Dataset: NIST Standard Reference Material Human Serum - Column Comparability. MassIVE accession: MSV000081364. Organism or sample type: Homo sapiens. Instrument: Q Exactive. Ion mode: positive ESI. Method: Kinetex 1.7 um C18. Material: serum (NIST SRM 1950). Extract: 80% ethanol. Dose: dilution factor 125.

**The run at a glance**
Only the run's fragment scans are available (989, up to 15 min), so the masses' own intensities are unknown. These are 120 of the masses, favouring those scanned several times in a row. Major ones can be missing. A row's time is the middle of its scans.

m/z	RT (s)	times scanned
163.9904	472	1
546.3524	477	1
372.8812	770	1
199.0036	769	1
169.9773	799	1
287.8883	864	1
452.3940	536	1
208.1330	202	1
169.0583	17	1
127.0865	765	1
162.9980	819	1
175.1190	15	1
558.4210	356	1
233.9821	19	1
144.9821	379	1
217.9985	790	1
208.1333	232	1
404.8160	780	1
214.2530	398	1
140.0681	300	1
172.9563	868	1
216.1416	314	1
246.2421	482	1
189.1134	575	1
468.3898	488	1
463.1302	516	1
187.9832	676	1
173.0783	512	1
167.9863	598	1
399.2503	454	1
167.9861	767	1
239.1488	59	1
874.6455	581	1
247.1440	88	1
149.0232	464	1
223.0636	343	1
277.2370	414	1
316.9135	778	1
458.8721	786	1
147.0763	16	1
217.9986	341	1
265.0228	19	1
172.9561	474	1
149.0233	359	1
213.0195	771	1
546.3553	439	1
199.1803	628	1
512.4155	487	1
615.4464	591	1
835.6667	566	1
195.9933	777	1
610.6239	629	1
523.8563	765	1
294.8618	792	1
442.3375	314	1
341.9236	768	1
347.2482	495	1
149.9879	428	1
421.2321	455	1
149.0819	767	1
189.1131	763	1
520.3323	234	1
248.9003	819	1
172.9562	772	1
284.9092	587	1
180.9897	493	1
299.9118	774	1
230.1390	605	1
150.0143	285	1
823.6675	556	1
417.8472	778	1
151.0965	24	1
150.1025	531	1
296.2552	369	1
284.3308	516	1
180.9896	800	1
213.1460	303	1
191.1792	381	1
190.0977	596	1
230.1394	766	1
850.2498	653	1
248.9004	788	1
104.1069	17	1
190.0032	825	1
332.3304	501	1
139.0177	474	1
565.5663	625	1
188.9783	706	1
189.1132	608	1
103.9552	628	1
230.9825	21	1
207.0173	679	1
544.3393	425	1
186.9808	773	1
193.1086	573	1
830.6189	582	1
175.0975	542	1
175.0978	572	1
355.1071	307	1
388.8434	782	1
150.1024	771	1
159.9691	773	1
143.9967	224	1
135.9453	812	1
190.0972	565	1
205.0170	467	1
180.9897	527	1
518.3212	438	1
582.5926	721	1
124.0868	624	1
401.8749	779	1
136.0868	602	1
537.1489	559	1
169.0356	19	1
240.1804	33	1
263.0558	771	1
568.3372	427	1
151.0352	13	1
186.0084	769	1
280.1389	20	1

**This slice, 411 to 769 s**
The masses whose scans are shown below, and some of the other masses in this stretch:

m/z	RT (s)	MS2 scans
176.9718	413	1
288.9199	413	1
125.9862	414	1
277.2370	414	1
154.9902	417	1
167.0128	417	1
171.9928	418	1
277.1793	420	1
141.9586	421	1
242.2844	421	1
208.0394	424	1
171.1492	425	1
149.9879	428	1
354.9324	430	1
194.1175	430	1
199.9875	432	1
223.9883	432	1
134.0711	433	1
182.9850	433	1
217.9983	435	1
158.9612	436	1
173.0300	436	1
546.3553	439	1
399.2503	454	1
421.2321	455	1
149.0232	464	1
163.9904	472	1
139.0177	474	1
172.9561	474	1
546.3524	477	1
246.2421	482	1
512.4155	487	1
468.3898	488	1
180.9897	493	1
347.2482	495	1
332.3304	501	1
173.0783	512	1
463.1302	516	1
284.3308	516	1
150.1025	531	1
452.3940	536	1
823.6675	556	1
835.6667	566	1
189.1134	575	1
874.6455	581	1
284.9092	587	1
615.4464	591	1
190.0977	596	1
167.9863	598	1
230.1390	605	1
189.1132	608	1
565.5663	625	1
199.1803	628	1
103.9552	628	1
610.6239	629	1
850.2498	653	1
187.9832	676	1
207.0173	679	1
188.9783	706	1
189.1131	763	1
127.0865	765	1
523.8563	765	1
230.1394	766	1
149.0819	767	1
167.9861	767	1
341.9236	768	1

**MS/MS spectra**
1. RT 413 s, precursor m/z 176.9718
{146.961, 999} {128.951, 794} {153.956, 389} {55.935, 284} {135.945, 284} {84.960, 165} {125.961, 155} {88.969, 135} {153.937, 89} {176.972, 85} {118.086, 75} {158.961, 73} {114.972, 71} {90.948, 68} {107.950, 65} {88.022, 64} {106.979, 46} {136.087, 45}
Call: Reads as inorganic or metal-containing ion. Confidence 0.80.

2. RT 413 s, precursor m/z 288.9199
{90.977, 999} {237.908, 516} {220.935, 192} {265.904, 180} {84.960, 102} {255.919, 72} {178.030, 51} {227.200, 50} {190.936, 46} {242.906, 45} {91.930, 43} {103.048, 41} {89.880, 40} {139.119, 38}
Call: Reads as inorganic or metal-containing ion. Confidence 0.80.

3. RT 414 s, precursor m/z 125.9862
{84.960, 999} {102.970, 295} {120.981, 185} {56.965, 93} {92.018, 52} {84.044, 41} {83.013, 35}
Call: Likely calcium adduct ion: CaC3H4NO2+. Confidence 0.65.

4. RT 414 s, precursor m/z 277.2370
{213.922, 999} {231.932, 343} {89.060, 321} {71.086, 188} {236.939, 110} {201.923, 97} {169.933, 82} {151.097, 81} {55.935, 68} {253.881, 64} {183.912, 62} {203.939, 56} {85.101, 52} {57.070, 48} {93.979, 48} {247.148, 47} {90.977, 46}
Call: Ion formula probably C15H33O4+. Another ion of the same compound would help confirm this. Some main peaks are unassigned, so the spectrum may be mixed.

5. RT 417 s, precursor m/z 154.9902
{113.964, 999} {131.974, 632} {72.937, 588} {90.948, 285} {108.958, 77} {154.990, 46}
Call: Reads as inorganic or metal-containing ion. Confidence 0.80.

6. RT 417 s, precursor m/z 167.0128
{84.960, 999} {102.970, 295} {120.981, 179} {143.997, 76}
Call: Reads as inorganic or metal-containing ion. Confidence 0.80.

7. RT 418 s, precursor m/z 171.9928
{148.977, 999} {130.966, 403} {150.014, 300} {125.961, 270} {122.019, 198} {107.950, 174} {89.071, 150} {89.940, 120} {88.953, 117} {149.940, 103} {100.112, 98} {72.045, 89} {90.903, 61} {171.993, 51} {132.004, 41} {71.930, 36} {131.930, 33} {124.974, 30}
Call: Reads as inorganic or metal-containing ion. Confidence 0.80.

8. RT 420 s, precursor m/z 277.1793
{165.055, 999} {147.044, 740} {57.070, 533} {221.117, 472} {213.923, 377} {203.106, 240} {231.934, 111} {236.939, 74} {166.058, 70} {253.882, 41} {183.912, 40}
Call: Tentatively 3,5-Di-tert-butyl-4-hydroxycinnamic acid, (E)-, CC(C)(C)c1cc(C=CC(=O)O)cc(C(C)(C)C)c1O (C17H24O3, [M+H]+). Confidence 0.55.
Ranked candidates for C17H24O3 [M+H]+: 3,5-Di-tert-butyl-4-hydroxycinnamic acid, (E)-, CC(C)(C)c1cc(C=CC(=O)O)cc(C(C)(C)C)c1O 55%; 6,8-ditert-butyl-2-hydroxy-2,3-dihydrochromen-4-one, CC(C)(C)c1cc2c(c(C(C)(C)C)c1)OC(O)CC2=O 4%; not listed 41%
Annotated peaks: 57.070 C4H9+; 147.044 C9H7O2+; 165.055 C9H9O3+; 203.106 C13H15O2+ (loss of C4H10O); 221.117 C13H17O3+ (loss of C4H8)

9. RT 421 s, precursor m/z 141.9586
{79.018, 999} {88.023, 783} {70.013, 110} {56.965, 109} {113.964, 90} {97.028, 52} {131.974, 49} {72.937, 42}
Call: Reads as inorganic or metal-containing ion. This scan alone may not settle the call. Confidence 0.78.

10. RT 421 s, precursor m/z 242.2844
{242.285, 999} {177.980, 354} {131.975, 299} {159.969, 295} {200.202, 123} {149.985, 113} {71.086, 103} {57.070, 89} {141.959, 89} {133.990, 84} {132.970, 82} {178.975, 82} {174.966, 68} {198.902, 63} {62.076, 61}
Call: The ion is C16H36N+. Some main peaks are unassigned, so the spectrum may be mixed.

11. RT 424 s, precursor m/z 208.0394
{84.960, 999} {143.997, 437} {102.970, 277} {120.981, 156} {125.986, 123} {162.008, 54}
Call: Likely calcium adduct ion: CaC7H10N3O2+. Confidence 0.80.

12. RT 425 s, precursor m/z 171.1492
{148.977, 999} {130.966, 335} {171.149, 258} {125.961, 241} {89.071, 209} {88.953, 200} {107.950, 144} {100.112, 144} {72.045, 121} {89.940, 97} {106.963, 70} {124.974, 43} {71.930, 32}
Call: Ion formula probably C9H19N2O+. Some main peaks are unassigned, so the spectrum may be mixed.

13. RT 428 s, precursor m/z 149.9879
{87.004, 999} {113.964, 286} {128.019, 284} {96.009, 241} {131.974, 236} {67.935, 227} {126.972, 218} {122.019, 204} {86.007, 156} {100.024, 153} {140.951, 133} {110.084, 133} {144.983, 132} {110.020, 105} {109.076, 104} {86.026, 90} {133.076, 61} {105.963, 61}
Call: No confident formula. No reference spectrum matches.

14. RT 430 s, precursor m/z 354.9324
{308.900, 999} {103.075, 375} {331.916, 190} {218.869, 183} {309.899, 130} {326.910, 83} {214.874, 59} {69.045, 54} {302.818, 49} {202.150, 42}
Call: Reads as inorganic or metal-containing ion. Confidence 0.80.

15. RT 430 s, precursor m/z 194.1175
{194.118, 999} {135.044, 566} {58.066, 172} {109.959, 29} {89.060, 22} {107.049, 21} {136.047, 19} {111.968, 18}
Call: Likely formula C11H16NO2 ([M]+, ion C11H16NO2+). Confidence 0.88.
Ranked candidates for C11H16NO2 [M]+: (4-carboxyphenyl)methyl-trimethylazanium, C[N+](C)(C)Cc1ccc(C(=O)O)cc1 56%; (3-carboxyphenyl)methyl-trimethylazanium, C[N+](C)(C)Cc1cccc(C(=O)O)c1 6%; not listed 38%
Annotated peaks: 58.066 C3H8N+; 135.044 C8H7O2+ (loss of C3H9N); 194.118 C11H16NO2+ precursor

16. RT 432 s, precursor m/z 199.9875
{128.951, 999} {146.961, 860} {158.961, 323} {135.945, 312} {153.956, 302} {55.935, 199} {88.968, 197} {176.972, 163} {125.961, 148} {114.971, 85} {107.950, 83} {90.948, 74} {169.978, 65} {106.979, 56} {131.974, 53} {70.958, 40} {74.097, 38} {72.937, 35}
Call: Reads as inorganic or metal-containing ion. Confidence 0.80.

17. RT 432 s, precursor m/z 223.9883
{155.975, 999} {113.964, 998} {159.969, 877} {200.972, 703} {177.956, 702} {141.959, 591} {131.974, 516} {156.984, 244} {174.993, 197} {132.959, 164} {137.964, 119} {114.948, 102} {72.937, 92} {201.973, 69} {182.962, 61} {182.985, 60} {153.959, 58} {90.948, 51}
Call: Reads as inorganic or metal-containing ion. Confidence 0.80.

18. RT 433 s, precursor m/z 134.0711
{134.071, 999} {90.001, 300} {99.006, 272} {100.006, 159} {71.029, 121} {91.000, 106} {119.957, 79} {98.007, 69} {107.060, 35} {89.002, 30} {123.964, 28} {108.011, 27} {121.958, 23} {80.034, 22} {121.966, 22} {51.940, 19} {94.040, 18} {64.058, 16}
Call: The ion is C7H8N3+. This scan alone may not settle the call.

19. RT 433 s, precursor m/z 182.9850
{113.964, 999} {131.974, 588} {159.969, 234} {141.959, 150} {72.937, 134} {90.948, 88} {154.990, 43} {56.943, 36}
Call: Reads as inorganic or metal-containing ion. Confidence 0.80.

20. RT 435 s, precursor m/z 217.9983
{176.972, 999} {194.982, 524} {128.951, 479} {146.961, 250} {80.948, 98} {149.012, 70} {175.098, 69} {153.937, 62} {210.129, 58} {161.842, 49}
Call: Reads as inorganic or metal-containing ion. Confidence 0.80.

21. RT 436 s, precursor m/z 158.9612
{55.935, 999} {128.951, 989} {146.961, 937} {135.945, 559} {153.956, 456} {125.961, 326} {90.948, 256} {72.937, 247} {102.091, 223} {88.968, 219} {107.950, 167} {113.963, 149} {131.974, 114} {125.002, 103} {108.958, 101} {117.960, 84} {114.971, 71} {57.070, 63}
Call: Reads as inorganic or metal-containing ion. Confidence 0.80.

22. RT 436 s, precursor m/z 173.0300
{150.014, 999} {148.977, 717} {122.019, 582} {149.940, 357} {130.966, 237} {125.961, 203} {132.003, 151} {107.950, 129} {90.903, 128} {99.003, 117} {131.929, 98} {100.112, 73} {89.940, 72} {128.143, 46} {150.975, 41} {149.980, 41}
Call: Reads as inorganic or metal-containing ion. Confidence 0.80.

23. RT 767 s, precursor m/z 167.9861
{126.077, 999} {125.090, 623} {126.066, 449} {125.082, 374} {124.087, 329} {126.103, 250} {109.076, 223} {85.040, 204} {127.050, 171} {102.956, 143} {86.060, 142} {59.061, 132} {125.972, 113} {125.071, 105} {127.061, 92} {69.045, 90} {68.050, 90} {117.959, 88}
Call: Reads as inorganic or metal-containing ion. This scan alone may not settle the call. Confidence 0.78.

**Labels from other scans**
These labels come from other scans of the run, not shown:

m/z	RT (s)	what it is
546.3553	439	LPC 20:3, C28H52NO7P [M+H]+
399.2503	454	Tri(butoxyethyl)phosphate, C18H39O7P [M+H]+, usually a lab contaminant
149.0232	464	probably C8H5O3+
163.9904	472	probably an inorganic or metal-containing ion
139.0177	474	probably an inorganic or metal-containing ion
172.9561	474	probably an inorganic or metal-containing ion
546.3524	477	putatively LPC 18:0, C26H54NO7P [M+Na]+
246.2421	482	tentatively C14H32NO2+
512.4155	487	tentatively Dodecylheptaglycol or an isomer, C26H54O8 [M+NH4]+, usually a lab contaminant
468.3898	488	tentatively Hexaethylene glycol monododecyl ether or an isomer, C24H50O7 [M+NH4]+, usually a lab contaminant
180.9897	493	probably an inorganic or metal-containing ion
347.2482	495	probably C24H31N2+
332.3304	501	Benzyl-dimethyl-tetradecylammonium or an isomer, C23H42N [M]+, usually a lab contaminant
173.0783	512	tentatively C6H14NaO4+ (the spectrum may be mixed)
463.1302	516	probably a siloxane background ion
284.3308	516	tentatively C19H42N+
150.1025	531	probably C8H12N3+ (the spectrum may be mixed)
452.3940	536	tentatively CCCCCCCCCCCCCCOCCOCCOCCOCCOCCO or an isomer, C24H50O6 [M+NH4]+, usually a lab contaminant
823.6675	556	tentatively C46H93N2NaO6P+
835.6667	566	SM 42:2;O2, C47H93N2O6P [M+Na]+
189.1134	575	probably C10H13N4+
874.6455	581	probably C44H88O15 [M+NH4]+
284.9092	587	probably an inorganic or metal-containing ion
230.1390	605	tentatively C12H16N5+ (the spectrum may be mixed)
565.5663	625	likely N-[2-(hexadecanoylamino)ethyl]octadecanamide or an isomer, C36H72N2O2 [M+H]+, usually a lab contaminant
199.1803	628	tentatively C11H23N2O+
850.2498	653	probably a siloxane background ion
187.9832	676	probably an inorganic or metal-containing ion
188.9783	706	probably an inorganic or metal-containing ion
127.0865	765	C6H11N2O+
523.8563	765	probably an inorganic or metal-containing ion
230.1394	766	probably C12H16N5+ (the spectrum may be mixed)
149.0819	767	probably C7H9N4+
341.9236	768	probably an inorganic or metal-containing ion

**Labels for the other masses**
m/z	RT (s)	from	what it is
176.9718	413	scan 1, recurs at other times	probably an inorganic or metal-containing ion (perhaps background, or a peak's tail)
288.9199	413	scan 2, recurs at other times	probably an inorganic or metal-containing ion (perhaps background, or a peak's tail)
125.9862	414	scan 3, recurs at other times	probably a calcium adduct ion (perhaps background, or a peak's tail)
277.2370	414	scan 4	tentatively C15H33O4+ (the spectrum may be mixed)
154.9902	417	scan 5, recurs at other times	probably an inorganic or metal-containing ion (perhaps background, or a peak's tail)
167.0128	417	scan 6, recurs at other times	probably an inorganic or metal-containing ion (perhaps background, or a peak's tail)
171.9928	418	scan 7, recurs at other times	probably an inorganic or metal-containing ion (perhaps background, or a peak's tail)
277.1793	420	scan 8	tentatively 3,5-Di-tert-butyl-4-hydroxycinnamic acid, (E)-, C17H24O3 [M+H]+, usually a lab contaminant
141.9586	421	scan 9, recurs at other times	probably an inorganic or metal-containing ion (perhaps background, or a peak's tail)
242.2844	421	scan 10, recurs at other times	probably C16H36N+ (the spectrum may be mixed) (perhaps background, or a peak's tail)
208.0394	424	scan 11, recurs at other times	probably a calcium adduct ion (perhaps background, or a peak's tail)
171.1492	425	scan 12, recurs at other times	tentatively C9H19N2O+ (the spectrum may be mixed) (perhaps background, or a peak's tail)
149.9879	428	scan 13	unassigned
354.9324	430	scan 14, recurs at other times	probably an inorganic or metal-containing ion (perhaps background, or a peak's tail)
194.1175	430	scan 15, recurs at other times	probably C11H16NO2 [M]+ (perhaps background, or a peak's tail)
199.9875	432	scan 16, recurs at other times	probably an inorganic or metal-containing ion (perhaps background, or a peak's tail)
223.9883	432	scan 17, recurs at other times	probably an inorganic or metal-containing ion (perhaps background, or a peak's tail)
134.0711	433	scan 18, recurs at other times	probably C7H8N3+ (perhaps background, or a peak's tail)
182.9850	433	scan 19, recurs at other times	probably an inorganic or metal-containing ion (perhaps background, or a peak's tail)
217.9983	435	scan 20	probably an inorganic or metal-containing ion
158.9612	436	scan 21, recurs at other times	probably an inorganic or metal-containing ion (perhaps background, or a peak's tail)
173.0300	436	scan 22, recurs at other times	probably an inorganic or metal-containing ion (perhaps background, or a peak's tail)
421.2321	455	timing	probably [M+Na]+ of the molecule that gives 399.2503 (Tri(butoxyethyl)phosphate), usually a lab contaminant
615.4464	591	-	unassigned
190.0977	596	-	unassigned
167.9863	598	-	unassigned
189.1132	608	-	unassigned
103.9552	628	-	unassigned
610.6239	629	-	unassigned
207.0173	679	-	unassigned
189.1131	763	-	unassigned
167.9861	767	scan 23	probably an inorganic or metal-containing ion

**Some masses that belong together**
- At 454 s, 2 masses probably come from one molecule, Tri(butoxyethyl)phosphate (C18H39O7P), usually a lab contaminant: 399.2503 [M+H]+ and 421.2321 [M+Na]+.